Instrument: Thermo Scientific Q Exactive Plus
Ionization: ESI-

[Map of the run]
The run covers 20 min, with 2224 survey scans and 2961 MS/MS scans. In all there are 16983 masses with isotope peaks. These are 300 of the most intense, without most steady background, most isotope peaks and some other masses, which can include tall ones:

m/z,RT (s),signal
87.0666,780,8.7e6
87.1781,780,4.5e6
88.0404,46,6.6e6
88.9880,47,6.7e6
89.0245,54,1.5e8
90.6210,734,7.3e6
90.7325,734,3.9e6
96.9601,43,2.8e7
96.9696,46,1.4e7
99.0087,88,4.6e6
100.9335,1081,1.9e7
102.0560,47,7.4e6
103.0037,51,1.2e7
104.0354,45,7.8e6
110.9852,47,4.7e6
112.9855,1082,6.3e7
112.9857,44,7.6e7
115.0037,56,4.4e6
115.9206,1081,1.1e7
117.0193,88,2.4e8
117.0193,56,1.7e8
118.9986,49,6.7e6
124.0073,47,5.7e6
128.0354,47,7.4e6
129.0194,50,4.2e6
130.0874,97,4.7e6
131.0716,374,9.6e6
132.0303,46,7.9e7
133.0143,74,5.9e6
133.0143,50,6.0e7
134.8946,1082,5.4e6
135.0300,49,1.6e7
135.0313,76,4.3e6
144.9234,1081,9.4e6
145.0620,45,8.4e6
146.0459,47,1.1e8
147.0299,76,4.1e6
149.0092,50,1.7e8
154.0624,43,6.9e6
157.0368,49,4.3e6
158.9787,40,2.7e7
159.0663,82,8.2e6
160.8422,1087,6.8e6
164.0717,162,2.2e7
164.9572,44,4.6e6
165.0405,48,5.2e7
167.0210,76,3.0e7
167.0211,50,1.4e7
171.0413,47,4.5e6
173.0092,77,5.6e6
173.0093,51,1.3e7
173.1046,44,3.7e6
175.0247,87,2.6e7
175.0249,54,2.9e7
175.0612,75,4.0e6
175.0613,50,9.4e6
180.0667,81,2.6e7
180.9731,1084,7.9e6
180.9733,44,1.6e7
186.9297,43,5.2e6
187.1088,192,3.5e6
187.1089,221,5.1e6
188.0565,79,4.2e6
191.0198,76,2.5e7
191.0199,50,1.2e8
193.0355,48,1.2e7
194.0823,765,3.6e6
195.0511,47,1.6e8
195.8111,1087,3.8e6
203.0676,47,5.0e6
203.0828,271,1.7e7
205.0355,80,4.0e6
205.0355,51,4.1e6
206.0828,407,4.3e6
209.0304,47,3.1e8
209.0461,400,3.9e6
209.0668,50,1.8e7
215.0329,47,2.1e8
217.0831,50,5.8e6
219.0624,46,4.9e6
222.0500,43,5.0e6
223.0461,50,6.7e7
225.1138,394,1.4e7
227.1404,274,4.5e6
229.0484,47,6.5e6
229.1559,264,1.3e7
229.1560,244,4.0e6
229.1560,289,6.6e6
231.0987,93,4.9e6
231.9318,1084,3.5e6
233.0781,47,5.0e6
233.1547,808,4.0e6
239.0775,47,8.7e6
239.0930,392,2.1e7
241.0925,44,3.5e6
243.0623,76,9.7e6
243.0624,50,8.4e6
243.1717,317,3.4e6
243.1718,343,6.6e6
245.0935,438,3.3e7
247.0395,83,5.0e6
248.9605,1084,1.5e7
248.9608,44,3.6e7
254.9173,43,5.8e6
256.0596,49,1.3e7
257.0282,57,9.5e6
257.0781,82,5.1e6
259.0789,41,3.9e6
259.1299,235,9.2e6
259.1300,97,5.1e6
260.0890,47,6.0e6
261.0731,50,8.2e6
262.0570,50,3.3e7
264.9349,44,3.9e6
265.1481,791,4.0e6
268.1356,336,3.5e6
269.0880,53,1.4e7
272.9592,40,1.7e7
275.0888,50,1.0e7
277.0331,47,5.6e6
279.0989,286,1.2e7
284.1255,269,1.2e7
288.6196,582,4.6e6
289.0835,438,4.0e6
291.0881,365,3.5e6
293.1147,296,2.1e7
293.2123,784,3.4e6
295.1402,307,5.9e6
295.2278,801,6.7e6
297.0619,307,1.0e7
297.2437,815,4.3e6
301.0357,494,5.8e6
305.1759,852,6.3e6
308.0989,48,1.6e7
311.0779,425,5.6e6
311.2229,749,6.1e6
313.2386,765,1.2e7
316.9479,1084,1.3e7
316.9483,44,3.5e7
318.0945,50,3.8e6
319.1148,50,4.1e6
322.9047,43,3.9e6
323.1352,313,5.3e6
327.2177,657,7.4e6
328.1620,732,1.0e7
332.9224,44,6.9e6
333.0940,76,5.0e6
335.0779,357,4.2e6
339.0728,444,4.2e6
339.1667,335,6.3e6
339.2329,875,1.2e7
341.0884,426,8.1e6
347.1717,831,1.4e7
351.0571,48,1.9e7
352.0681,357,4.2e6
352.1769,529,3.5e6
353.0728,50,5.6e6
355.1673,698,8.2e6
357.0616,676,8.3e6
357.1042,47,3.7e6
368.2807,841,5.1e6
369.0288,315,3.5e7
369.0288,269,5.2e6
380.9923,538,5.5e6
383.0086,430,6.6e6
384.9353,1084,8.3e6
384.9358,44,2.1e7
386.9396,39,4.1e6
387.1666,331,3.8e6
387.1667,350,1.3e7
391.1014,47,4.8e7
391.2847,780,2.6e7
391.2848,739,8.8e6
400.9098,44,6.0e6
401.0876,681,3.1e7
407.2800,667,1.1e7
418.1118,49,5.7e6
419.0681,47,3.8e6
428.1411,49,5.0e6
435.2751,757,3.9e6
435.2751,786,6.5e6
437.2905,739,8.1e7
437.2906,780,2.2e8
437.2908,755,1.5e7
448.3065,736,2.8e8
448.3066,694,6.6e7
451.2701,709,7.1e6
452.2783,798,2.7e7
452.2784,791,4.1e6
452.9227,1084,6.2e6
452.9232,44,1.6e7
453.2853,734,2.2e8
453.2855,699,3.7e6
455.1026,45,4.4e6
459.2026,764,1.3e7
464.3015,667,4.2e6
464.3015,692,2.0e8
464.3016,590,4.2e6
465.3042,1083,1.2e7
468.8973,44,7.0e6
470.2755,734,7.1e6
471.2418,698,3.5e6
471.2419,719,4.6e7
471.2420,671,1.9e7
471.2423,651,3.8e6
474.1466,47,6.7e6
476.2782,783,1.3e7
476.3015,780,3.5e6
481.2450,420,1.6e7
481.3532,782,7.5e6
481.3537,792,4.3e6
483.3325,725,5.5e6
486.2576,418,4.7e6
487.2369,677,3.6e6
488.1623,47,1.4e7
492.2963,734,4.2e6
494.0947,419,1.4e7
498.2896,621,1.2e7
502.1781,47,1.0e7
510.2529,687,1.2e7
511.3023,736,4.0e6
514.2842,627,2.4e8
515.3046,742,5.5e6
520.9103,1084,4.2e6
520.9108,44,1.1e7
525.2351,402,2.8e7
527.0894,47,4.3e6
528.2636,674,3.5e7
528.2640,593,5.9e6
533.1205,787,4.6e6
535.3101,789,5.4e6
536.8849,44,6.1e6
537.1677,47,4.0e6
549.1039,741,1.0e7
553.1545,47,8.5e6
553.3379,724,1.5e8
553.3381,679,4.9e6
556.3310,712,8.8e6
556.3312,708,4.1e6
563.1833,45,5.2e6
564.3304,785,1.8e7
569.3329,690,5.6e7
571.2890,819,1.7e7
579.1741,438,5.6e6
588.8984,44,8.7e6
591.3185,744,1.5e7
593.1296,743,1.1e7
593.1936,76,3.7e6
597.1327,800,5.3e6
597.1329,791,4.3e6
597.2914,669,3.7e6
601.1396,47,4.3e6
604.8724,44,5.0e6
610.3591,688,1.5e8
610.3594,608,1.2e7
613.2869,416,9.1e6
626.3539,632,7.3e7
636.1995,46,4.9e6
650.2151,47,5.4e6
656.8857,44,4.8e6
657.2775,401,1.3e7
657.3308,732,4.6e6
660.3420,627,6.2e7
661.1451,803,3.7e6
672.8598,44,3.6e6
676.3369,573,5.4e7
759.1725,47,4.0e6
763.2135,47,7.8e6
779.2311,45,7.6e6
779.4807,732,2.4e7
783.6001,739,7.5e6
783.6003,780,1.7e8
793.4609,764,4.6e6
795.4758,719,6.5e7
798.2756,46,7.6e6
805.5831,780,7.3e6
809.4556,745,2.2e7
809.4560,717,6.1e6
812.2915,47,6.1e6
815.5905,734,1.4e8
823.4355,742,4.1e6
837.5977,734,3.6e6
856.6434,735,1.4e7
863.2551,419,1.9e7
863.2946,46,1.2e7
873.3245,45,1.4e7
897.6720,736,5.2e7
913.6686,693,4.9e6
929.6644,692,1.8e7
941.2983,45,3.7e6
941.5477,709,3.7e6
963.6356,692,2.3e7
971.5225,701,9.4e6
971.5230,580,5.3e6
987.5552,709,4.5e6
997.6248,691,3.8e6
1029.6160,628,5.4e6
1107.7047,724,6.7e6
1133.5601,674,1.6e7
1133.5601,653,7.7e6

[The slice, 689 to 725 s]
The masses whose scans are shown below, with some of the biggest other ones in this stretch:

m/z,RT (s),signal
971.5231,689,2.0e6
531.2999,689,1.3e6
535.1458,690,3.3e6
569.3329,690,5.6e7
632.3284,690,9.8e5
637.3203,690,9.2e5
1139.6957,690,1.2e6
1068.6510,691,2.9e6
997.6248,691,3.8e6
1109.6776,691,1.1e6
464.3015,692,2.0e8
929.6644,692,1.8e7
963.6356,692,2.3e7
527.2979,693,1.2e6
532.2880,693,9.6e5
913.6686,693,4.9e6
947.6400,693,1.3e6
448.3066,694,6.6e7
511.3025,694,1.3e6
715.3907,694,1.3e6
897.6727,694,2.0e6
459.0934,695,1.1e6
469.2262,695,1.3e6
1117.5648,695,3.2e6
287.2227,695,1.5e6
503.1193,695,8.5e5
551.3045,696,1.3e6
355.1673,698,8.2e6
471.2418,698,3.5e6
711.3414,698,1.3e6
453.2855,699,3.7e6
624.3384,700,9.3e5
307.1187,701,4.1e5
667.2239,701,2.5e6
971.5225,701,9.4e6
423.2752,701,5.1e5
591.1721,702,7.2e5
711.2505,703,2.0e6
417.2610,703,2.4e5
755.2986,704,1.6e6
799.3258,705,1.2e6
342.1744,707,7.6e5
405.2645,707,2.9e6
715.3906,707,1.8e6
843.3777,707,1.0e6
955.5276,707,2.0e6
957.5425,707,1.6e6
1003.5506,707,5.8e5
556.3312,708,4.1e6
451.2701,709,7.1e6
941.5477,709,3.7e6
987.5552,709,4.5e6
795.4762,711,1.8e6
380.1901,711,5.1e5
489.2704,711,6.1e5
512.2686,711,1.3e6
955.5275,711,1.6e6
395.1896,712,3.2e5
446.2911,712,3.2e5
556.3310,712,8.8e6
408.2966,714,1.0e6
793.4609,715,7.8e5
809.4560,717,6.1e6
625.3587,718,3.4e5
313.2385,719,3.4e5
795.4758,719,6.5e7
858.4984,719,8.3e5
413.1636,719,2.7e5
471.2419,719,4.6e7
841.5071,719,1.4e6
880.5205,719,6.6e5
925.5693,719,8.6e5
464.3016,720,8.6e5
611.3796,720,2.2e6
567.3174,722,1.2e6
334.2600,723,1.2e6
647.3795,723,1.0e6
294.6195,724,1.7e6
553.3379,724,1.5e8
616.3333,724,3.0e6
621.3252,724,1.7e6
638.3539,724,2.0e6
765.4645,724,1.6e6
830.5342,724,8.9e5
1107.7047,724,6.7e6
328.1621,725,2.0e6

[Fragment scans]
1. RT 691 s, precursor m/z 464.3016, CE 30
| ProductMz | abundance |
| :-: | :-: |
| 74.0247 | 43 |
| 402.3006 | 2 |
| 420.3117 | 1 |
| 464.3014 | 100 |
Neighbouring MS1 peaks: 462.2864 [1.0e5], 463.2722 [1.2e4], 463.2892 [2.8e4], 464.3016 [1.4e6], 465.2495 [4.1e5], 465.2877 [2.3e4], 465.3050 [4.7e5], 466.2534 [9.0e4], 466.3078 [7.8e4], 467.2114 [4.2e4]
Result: Fragments: 402.3006 C25H40NO3-, 74.0247 C2H4NO2-. Ion formula C26H42NO6-; adduct and structure open. Class: Steroids and steroid derivatives.

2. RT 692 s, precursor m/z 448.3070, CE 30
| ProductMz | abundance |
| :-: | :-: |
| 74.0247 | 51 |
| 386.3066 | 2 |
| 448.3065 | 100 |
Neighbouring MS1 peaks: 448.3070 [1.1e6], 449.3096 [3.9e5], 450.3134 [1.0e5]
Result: Fragment formulas: 386.3066 C25H40NO2-, 74.0247 C2H4NO2-. [M-H]- of C26H43NO5; probably Glycoursodeoxycholic acid, CC(CCC(=O)NCC(=O)O)C1CCC2C3C(O)CC4CC(O)CCC4(C)C3CCC12C or a near isomer. Class: Steroids and steroid derivatives.

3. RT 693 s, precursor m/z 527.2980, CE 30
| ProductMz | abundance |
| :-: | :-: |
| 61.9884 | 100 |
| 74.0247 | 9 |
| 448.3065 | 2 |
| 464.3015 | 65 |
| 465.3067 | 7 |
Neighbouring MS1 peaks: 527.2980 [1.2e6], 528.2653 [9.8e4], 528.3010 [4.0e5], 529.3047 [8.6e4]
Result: Comes out with scan 1, and the two masses fit one molecule, C26H43NO6, as [M-H]- there and [M+NO3]- here. Without that clue: Candidate ion formulas, none certain: C26H43N2O9-, score 0.71. By mass alone: 74.0247 C2H4NO2-.

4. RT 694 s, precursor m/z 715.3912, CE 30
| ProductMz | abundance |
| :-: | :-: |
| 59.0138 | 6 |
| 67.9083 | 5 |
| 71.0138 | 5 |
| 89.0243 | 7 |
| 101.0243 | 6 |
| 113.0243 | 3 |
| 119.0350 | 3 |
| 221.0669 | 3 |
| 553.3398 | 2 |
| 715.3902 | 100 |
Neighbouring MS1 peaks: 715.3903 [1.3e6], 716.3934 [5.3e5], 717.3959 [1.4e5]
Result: Fragment formulas: 101.0243 C4H5O3-, 89.0243 C3H5O3-, 59.0138 C2H3O2-. Likely formula C36H60O14 ([M-H]-, ion C36H59O14-).
Structure candidates for C36H60O14 [M-H]-, most likely first:
  CC(CCC(=O)O)C1CCC2C3C(O)CC4CC(OC5OC(CO)C(OC6OC(CO)C(O)C(O)C6O)C(O)C5O)CCC4(C)C3CCC12C (in silico) (0.11)
  CC(CCC(=O)O)C1CCC2C3C(OC4OC(CO)C(O)C(O)C4O)CC4CCCCC4(C)C3CC(OC3OC(CO)C(O)C(O)C3O)C12C (0.05)
  CC(CCC(=O)O)C1CCC2C3CCC4CC(OC5OC(CO)C(O)C(O)C5OC5OC(CO)C(O)C(O)C5O)CCC4(C)C3CC(O)C12C (in silico) (0.03)
  something else (0.81)

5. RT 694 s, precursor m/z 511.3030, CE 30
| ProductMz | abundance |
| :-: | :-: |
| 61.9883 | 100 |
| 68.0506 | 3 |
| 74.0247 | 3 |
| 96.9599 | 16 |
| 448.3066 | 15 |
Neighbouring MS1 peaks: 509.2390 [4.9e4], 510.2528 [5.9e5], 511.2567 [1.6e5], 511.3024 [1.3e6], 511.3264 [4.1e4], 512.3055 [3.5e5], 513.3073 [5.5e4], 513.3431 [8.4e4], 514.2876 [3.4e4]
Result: Elutes with scan 2, and together they fit one molecule, C26H43NO5, as [M-H]- there and [M+NO3]- here. Going by this scan only: Candidate ion formulas, none certain: C26H43N2O8-, score 0.63.

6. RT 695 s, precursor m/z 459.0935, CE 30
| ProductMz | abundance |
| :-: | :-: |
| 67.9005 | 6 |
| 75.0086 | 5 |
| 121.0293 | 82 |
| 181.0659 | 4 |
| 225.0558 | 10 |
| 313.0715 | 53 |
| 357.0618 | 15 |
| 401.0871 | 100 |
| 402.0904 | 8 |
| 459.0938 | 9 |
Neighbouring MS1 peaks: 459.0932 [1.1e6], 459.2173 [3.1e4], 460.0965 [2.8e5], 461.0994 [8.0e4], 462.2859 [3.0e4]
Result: Assigned ions: 401.0871 C20H17O9-, 357.0618 C18H13O8-, 313.0715 C17H13O6-, 225.0558 C14H9O3-, 121.0293 C7H5O2-, 75.0086 C2H3O3-. Likely formula C22H20O11 ([M-H]-, ion C22H19O11-).

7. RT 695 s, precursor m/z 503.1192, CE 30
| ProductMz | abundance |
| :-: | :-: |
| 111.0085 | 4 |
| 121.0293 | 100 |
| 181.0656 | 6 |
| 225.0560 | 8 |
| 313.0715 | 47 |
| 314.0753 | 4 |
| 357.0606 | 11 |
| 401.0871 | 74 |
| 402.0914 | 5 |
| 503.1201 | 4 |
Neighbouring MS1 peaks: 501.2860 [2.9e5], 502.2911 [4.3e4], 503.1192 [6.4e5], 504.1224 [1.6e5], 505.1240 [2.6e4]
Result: Assigned product ions: 401.0871 C20H17O9-, 357.0606 C18H13O8-, 313.0715 C17H13O6-, 121.0293 C7H5O2-. Ion formula C24H23O12-; adduct and structure open.

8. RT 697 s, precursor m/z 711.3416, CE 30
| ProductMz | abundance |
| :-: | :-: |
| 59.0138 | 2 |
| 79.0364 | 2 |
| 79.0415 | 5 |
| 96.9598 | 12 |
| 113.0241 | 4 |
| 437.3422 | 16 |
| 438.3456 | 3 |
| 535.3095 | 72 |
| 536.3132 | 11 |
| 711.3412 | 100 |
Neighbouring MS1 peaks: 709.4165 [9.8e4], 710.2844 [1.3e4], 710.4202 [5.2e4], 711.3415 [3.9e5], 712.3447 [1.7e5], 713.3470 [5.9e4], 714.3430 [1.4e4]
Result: Precursor loses C6H8O6 to 535.3095. By mass alone: 113.0241 C5H5O3-.

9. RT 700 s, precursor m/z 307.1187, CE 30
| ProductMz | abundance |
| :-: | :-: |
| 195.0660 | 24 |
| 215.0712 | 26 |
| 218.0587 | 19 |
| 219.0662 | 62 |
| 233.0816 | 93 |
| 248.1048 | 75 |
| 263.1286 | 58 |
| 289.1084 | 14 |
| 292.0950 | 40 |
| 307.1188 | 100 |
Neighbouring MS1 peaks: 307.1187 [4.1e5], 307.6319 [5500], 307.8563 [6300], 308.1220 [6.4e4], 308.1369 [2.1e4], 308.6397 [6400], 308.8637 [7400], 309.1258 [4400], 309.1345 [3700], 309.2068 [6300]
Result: Peaks explained: 289.1084 C16H17O5-, 263.1286 C15H19O4-, 233.0816 C13H13O4-, 219.0662 C12H11O4-, 215.0712 C13H11O3-, 195.0660 C10H11O4-. Ion formula C16H19O6-; adduct and structure open.

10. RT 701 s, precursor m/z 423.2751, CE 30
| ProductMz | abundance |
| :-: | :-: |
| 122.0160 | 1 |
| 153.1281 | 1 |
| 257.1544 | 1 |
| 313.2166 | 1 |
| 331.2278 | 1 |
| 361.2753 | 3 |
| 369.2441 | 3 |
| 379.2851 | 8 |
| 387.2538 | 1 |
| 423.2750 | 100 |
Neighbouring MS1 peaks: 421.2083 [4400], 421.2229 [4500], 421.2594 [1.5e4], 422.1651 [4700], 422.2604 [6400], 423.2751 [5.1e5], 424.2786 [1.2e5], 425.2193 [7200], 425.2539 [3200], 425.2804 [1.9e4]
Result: Assigned product ions: 379.2851 C23H39O4-, 369.2441 C24H33O3-, 361.2753 C23H37O3-, 153.1281 C10H17O-. Likely formula C24H40O6 ([M-H]-, ion C24H39O6-). Class: Steroids and steroid derivatives.
Structure candidates for C24H40O6 [M-H]-, most likely first:
  CC(CCC(=O)O)C1(O)CCC2C3C(O)CC4CC(O)CCC4(C)C3CC(O)C21C (0.09)
  CC(CCC(=O)O)C1CCC2C3C(O)C(O)C4CC(O)CCC4(C)C3CC(O)C12C (0.05)
  CC(CCC(=O)O)C1CCC2C3C(O)CC4(O)CC(O)CCC4(C)C3CC(O)C12C (0.04)
  CC(CCC(=O)O)C1CCC2(O)C3C(O)CC4CC(O)CCC4(C)C3CC(O)C12C (in silico) (0.03)
  something else (0.79)

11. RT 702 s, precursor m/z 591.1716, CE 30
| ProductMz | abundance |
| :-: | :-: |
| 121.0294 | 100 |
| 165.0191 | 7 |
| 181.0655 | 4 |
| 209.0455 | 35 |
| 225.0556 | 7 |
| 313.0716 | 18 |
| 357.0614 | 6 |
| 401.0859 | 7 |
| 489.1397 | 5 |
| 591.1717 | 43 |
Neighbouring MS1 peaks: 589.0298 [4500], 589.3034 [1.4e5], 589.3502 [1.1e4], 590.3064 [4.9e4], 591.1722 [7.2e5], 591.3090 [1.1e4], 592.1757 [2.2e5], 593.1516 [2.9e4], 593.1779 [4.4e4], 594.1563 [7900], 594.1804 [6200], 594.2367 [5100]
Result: Peaks explained: 357.0614 C18H13O8-, 313.0716 C17H13O6-, 225.0556 C14H9O3-, 209.0455 C10H9O5-, 165.0191 C8H5O4-, 121.0294 C7H5O2-. Likely formula C28H32O14 ([M-H]-, ion C28H31O14-).

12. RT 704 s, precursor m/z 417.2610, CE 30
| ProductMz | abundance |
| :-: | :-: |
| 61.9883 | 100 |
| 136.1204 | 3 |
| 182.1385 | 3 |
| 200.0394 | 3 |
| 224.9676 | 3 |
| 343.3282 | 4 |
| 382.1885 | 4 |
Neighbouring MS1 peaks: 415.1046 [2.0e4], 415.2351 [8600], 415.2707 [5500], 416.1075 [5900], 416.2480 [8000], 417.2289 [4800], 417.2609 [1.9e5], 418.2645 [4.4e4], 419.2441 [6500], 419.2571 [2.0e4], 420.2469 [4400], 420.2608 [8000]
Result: Candidate ion formulas, none certain: C20H37N2O7-, score 0.29.

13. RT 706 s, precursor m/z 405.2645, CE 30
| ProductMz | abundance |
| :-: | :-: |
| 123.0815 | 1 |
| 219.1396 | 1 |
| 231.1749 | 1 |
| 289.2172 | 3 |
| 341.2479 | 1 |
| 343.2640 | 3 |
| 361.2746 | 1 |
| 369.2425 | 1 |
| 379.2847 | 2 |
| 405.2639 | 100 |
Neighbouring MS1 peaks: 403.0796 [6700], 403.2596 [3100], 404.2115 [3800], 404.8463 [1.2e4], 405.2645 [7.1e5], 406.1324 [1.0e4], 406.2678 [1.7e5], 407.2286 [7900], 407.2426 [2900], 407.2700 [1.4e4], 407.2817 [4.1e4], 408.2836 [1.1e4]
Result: Assigned ions: 369.2425 C24H33O3-, 361.2746 C23H37O3-, 343.2640 C23H35O2-, 289.2172 C19H29O2-, 219.1396 C14H19O2-, 123.0815 C8H11O-. Ion formula C24H37O5-; adduct and structure open. Class: Steroids and steroid derivatives.

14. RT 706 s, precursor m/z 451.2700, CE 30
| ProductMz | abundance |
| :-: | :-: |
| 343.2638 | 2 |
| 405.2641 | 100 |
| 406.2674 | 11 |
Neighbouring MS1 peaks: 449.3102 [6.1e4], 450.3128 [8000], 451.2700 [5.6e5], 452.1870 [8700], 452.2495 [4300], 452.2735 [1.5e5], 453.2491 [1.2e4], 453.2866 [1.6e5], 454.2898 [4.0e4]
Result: Ion formula C25H39O7-; adduct and structure open. Class: Steroids and steroid derivatives.

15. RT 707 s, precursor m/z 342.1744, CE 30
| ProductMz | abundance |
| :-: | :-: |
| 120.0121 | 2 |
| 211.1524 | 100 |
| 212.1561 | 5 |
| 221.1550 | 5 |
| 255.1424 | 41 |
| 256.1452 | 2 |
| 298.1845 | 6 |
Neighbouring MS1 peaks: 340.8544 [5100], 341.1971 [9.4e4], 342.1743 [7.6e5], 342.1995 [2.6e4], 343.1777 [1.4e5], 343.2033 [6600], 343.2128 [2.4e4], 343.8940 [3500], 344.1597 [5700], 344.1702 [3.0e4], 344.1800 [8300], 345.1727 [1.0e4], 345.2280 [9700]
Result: Assigned product ions: 255.1424 C14H23O2S-, 211.1524 C13H23S-. Likely formula C17H29NO4S ([M-H]-, ion C17H28NO4S-). Class: Carboxylic acids and derivatives.

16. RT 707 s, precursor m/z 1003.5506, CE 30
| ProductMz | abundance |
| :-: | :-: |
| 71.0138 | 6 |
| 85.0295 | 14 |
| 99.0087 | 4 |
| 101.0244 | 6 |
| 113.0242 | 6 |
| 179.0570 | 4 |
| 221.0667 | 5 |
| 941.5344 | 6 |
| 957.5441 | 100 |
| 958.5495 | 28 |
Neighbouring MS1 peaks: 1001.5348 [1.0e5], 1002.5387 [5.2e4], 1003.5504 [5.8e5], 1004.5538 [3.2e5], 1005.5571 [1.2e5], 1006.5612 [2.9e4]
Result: Assigned ions: 957.5441 C49H81O18-, 85.0295 C4H5O2-, 71.0138 C3H3O2-. Best ion formula, uncertain: C50H83O20-.

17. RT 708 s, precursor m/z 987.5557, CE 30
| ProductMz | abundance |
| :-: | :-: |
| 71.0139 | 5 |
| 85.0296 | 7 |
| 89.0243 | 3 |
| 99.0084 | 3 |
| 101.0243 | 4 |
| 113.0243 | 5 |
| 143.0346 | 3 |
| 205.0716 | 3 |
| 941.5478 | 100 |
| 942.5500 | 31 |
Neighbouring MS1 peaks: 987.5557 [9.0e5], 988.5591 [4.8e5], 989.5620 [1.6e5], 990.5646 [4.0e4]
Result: Peaks explained: 941.5478 C49H81O17-, 205.0716 C8H13O6-, 113.0243 C5H5O3-, 101.0243 C4H5O3-, 99.0084 C4H3O3-, 85.0296 C4H5O2-. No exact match. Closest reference: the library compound, CC1OC(OC2C(OC3C(OC4CCC5(C)C(CCC6(C)C5CC=C5C7CC(C)(C)CC(O)C7(C)CCC56C)C4(C)C)OC(C(=O)O)C(O)C3O)OC(CO)C(O)C2O)C(O)C(O)C1O ([M+HCOO]- 971.5221), shifted by +16.0313 (+CH4). That gives C49H82O17 ([M+HCOO]-). Treat the relationship as a lead only.

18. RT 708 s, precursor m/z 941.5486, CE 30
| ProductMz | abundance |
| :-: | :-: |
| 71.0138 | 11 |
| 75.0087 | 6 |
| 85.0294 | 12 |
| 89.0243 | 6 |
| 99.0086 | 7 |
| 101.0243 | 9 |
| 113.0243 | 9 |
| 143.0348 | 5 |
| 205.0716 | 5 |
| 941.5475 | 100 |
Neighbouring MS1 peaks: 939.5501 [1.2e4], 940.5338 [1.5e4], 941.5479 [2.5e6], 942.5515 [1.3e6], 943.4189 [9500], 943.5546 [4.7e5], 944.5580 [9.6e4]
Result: Appears at about the same time as scan 17, and the two masses fit one molecule, C49H82O17, as [M+HCOO]- there and [M-H]- here. So this ion is probably C49H81O17-.

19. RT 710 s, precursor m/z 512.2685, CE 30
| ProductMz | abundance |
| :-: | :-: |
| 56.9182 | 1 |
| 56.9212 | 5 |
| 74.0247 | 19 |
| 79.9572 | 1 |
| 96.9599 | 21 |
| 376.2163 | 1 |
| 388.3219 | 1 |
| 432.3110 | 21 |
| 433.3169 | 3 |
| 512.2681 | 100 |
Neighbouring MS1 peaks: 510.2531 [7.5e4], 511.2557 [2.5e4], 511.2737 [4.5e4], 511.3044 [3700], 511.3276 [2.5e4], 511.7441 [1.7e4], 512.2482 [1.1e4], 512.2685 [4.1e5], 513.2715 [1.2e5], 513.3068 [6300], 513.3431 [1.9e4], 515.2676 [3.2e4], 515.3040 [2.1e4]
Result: Best structure, with high confidence: Sulfoglycolithocholic acid, CC(CCC(=O)NCC(=O)O)C1CCC2C3CCC4CC(OS(=O)(=O)O)CCC4(C)C3CCC12C (C26H43NO7S, [M-H]-). Class: Steroids and steroid derivatives.
Structure candidates for C26H43NO7S [M-H]-, most likely first:
  Sulfoglycolithocholic acid, CC(CCC(=O)NCC(=O)O)C1CCC2C3CCC4CC(OS(=O)(=O)O)CCC4(C)C3CCC12C (0.94)
  something else (0.06)

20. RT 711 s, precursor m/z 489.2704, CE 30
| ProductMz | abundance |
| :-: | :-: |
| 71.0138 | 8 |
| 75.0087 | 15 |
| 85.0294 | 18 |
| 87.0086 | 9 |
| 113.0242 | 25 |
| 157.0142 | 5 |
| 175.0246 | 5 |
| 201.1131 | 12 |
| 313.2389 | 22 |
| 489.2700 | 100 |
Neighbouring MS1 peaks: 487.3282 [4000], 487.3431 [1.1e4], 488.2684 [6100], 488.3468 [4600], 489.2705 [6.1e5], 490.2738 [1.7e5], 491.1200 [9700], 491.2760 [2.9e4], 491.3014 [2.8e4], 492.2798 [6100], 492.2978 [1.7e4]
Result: Assigned product ions: 313.2389 C18H33O4-, 201.1131 C10H17O4-, 113.0242 C5H5O3-, 87.0086 C3H3O3-, 85.0294 C4H5O2-, 75.0087 C2H3O3-. Likely formula C24H42O10 ([M-H]-, ion C24H41O10-). Class: Fatty Acyls.
Structure candidates for C24H42O10 [M-H]-, most likely first:
  9-Hydroxy-10-O-glucuronoside-12Z-octadecenoate, CCCCCC=CCC(OC1OC(C(=O)O)C(O)C(O)C1O)C(O)CCCCCCCC(=O)O (0.11)
  12-Hydroxy-13-O-glucuronoside-octadec-9Z-enoate, CCCCCC(O)C(CC=CCCCCCCCC(=O)O)OC1OC(C(=O)O)C(O)C(O)C1O (0.08)
  10-Hydroxy-octadec-12Z-enoate-9-glucuronide, CCCCCC=CCC(O)C(CCCCCCCC(=O)O)OC1OC(C(=O)O)C(O)C(O)C1O (0.07)
  12-O-Glucuronoside-13-hydroxyoctadec-9Z-enoate, CCCCCC(OC1OC(C(=O)O)C(O)C(O)C1O)C(O)CC=CCCCCCCCC(=O)O (0.03)
  something else (0.71)

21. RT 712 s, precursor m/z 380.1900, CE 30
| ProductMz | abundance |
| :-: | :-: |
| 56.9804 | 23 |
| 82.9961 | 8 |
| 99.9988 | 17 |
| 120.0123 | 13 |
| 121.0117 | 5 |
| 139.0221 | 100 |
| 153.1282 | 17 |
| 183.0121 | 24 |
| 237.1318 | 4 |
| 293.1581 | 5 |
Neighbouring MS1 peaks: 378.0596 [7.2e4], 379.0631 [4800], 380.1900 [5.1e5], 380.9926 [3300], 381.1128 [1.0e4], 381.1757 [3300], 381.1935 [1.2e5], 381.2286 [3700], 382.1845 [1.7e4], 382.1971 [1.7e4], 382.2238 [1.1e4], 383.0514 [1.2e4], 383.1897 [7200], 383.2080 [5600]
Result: Assigned ions: 183.0121 C8H7O3S-, 153.1282 C10H17O-, 139.0221 C7H7OS-, 56.9804 C2HS-. Formula only (level 4): C20H31NO4S, [M-H]-.

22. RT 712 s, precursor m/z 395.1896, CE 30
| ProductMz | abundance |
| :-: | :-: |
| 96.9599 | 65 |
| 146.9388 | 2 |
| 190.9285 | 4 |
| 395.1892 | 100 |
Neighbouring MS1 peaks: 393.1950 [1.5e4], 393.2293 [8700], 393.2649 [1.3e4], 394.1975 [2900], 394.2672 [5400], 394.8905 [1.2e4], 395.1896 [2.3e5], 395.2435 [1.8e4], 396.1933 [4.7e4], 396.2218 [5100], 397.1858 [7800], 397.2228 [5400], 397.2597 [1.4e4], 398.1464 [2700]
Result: Ion formula C21H31O5S-; adduct and structure open. Class: Steroids and steroid derivatives.

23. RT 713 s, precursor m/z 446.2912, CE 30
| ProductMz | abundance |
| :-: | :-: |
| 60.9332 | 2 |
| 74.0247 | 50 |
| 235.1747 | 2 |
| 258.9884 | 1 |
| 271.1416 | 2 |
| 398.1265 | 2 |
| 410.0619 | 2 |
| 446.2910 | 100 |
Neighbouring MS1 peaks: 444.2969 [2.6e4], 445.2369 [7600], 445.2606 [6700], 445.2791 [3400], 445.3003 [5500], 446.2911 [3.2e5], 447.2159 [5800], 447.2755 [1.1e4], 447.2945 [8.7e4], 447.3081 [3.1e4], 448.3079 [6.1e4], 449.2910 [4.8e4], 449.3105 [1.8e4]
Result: Likely formula C26H41NO5 ([M-H]-, ion C26H40NO5-). Class: Steroids and steroid derivatives.
Structure candidates for C26H41NO5 [M-H]-, most likely first:
  7-oxo-glycolithocholate, CC(CCC(=O)NCC(=O)O)C1CCC2C3C(=O)CC4CC(O)CCC4(C)C3CCC12C (0.22)
  CC(CCC(=O)NCC(=O)O)C1CCC2C3CCC4CC(O)CCC4(C)C3CC(=O)C12C (in silico) (0.04)
  something else (0.74)

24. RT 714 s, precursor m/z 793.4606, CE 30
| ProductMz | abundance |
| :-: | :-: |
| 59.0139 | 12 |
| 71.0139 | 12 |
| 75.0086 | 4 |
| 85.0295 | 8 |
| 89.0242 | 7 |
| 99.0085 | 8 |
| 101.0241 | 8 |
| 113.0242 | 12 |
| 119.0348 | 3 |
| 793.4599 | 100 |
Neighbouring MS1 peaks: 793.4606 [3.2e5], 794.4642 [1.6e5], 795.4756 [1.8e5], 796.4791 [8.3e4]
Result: By mass alone: 113.0242 C5H5O3-, 101.0241 C4H5O3-, 99.0085 C4H3O3-, 71.0139 C3H3O2-, 59.0139 C2H3O2-. Often a marker: 113.0242 (hexuronic acid or hexose fragment); isomers are possible.

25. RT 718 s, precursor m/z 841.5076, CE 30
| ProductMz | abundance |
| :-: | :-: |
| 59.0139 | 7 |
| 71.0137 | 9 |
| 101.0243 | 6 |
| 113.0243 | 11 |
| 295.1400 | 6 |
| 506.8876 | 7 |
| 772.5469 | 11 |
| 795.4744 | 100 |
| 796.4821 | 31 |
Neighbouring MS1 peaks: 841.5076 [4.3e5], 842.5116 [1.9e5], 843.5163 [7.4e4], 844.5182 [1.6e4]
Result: Best ion formula, uncertain: C43H73N2O14-. This scan alone may not settle the call.

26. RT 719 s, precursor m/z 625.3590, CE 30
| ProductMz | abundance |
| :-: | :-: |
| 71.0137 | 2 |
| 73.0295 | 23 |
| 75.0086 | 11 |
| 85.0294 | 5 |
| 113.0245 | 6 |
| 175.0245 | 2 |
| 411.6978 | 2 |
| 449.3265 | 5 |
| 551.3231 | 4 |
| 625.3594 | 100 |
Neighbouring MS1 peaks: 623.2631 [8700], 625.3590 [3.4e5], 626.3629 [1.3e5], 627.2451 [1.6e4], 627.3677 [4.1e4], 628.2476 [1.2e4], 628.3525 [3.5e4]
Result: Assigned product ions: 551.3231 C30H47O9-, 449.3265 C27H45O5-, 113.0245 C5H5O3-, 85.0294 C4H5O2-, 75.0086 C2H3O3-, 73.0295 C3H5O2-. Ion formula C33H53O11-; adduct and structure open. Class: Steroids and steroid derivatives.

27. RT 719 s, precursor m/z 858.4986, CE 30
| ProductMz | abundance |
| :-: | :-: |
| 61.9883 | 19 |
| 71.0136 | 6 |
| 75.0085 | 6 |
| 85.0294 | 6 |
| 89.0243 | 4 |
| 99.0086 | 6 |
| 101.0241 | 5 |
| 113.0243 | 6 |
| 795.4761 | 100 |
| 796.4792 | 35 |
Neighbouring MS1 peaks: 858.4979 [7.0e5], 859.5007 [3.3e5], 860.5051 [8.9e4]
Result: By mass alone: 113.0243 C5H5O3-, 99.0086 C4H3O3-, 85.0294 C4H5O2-, 75.0085 C2H3O3-, 71.0136 C3H3O2-.

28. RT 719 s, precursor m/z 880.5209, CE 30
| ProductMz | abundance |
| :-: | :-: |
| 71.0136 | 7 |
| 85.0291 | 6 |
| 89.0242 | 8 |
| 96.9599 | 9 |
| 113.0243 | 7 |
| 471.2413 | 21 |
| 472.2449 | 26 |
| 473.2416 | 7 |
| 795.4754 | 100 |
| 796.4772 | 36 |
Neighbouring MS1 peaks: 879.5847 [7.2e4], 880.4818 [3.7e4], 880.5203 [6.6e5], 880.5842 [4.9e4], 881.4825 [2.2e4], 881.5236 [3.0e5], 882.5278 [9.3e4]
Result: By mass alone: 113.0243 C5H5O3-, 89.0242 C3H5O3-, 85.0291 C4H5O2-, 71.0136 C3H3O2-.

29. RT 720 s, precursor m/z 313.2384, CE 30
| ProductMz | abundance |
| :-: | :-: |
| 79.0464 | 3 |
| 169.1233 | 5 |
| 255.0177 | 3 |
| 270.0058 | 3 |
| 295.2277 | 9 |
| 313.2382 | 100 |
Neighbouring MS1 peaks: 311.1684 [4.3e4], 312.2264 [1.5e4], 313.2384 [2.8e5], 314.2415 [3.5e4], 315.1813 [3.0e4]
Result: Peaks explained: 295.2277 C18H31O3-, 169.1233 C10H17O2-. Ion formula C18H33O4-; adduct and structure open.

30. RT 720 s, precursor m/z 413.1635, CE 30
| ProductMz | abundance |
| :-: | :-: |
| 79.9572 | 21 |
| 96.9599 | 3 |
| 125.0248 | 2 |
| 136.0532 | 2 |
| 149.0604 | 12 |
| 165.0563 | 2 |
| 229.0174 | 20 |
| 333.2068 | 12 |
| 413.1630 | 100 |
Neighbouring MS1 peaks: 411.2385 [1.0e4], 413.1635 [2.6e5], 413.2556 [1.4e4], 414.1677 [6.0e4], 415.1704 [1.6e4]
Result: Assigned ions: 333.2068 C20H29O4-, 229.0174 C9H9O5S-, 149.0604 C9H9O2-. Likely formula C20H30O7S ([M-H]-, ion C20H29O7S-).

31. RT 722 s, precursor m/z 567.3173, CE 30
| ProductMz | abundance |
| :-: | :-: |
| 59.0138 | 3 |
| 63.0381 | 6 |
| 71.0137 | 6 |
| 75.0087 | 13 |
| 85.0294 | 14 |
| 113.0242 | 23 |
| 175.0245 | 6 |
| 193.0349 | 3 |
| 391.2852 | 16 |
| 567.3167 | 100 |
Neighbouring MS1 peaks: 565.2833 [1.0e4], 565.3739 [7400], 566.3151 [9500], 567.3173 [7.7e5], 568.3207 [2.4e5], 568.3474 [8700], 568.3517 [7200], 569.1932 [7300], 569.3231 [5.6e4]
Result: Assigned product ions: 391.2852 C24H39O4-, 175.0245 C6H7O6-, 113.0242 C5H5O3-, 85.0294 C4H5O2-, 75.0087 C2H3O3-, 71.0137 C3H3O2-. Ion formula C30H47O10-; adduct and structure open. Class: Steroids and steroid derivatives.

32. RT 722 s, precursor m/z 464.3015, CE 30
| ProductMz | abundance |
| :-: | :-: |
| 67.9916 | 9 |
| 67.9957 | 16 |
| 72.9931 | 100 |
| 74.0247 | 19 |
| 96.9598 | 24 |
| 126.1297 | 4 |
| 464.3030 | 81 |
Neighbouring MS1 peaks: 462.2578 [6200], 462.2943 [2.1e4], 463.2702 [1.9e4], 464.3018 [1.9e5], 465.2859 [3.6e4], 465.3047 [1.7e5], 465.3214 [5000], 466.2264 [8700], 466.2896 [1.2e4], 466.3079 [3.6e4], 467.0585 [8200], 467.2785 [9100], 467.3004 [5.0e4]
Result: By mass alone: 74.0247 C2H4NO2-, 72.9931 C2HO3-. Often a marker: 74.0247 (glycinate); isomers are possible.

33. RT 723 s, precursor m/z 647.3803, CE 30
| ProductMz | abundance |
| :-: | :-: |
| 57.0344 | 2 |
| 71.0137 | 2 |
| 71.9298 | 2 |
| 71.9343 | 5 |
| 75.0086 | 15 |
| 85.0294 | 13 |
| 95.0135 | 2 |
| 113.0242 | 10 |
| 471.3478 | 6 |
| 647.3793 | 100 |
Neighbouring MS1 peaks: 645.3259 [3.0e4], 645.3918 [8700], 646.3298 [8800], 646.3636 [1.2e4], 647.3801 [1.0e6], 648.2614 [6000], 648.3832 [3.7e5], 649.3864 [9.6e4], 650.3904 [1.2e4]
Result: Marker ions: 113.0242 hexuronic-acid or hexose ring fragment. Neutral formula C36H56O10 ([M-H]-); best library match Olean-12-en-28-oic acid, 3-(beta-D-glucopyranuronosyloxy)-23-hydroxy-, (3beta,5xi,9xi,18xi)-, SMILES CC1(C)CCC2(C(=O)O)CCC3(C)C(=CCC4C5(C)CCC(OC6OC(C(=O)O)C(O)C(O)C6O)C(C)(CO)C5CCC43C)C2C1. A positional isomer or stereoisomer could give the same spectrum. Compound class: Lipids and lipid-like molecules > Prenol lipids.

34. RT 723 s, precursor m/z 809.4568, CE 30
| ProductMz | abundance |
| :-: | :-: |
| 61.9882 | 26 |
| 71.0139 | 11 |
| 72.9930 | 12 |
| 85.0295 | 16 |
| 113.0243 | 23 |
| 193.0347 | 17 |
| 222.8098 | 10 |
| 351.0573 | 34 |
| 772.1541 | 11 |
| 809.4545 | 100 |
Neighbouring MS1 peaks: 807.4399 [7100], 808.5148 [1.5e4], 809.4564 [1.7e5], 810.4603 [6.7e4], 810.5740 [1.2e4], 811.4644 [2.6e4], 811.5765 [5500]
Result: By mass alone: 113.0243 C5H5O3-, 85.0295 C4H5O2-, 72.9930 C2HO3-, 71.0139 C3H3O2-. Often a marker: 113.0243 (hexuronic acid or hexose fragment); isomers are possible.

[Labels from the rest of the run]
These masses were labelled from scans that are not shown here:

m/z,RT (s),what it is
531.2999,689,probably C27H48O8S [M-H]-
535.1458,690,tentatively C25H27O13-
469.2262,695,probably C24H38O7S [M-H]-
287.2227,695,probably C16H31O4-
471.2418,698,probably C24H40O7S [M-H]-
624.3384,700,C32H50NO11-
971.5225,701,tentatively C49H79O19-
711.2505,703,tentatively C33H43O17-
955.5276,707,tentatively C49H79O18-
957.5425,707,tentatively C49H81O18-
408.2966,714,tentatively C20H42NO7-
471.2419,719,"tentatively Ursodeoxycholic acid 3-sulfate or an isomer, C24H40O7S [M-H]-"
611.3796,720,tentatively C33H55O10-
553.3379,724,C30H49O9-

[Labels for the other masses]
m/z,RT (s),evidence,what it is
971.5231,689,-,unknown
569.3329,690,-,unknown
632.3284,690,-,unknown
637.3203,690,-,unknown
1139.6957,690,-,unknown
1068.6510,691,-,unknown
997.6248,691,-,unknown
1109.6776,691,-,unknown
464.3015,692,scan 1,"C26H42NO6-, which with 527.2979 and 532.2880 fits [M-H]- of C26H43NO6"
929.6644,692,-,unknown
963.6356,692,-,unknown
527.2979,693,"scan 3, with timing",probably [M+NO3]- of the molecule that gives 464.3015 (C26H43NO6)
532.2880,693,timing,probably [M-H+HCOONa]- of the molecule that gives 464.3015 (C26H43NO6)
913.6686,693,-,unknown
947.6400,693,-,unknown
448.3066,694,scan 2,"likely Glycoursodeoxycholic acid or an isomer, C26H43NO5 [M-H]-"
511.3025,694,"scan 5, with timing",probably [M+NO3]- of the molecule that gives 448.3066 (likely Glycoursodeoxycholic acid or an isomer)
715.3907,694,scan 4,probably C36H60O14 [M-H]-
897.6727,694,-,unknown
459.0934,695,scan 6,probably C22H20O11 [M-H]-
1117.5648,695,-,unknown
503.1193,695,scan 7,C24H23O12-
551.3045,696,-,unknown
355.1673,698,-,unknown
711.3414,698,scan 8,unknown
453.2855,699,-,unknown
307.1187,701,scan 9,C16H19O6-
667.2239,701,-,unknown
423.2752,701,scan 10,probably C24H40O6 [M-H]-
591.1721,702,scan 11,probably C28H32O14 [M-H]-
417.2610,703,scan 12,unknown
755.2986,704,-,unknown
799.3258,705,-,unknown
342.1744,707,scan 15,probably C17H29NO4S [M-H]-
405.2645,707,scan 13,C24H37O5-
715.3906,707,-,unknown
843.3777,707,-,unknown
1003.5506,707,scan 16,tentatively C50H83O20-
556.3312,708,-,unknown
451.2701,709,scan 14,C25H39O7-
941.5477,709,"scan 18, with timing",probably [M-H]- of the molecule that gives 987.5552 (C49H82O17)
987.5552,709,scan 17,probably C49H82O17 [M+HCOO]-
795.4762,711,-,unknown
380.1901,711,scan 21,probably C20H31NO4S [M-H]-
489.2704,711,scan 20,probably C24H42O10 [M-H]-
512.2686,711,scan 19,"Sulfoglycolithocholic acid, C26H43NO7S [M-H]-"
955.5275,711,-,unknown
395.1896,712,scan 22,C21H31O5S-
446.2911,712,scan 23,probably C26H41NO5 [M-H]-
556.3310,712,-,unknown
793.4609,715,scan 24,unknown
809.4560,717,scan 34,unknown
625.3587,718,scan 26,C33H53O11-
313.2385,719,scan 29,C18H33O4-
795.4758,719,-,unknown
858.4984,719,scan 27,unknown
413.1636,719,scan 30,probably C20H30O7S [M-H]-
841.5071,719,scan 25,tentatively C43H73N2O14-
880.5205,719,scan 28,unknown
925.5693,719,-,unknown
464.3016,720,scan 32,unknown
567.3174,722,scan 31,C30H47O10-
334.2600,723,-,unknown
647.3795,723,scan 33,"putatively Olean-12-en-28-oic acid, 3-(beta-D-glucopyranuronosyloxy)-23-hydroxy-, (3beta,5xi,9xi,18xi)- or an isomer, C36H56O10 [M-H]-"
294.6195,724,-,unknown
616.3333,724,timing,probably [M+NO3]- of the molecule that gives 553.3379 (C30H50O9)
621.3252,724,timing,probably [M-H+HCOONa]- of the molecule that gives 553.3379 (C30H50O9)
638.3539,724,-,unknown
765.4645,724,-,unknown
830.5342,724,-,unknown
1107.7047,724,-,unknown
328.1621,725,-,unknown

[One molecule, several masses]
- At 692 s, 3 masses probably come from one molecule, C26H43NO6: 464.3015 [M-H]-, 527.2979 [M+NO3]- and 532.2880 [M-H+HCOONa]-.
- At 694 s, 2 masses probably come from one molecule, likely Glycoursodeoxycholic acid or an isomer (C26H43NO5): 448.3066 [M-H]- and 511.3025 [M+NO3]-.
- At 709 s, 2 masses probably come from one molecule, C49H82O17: 987.5552 [M+HCOO]- and 941.5477 [M-H]-.
- At 724 s, 3 masses probably come from one molecule, C30H50O9: 553.3379 [M-H]-, 616.3333 [M+NO3]- and 621.3252 [M-H+HCOONa]-.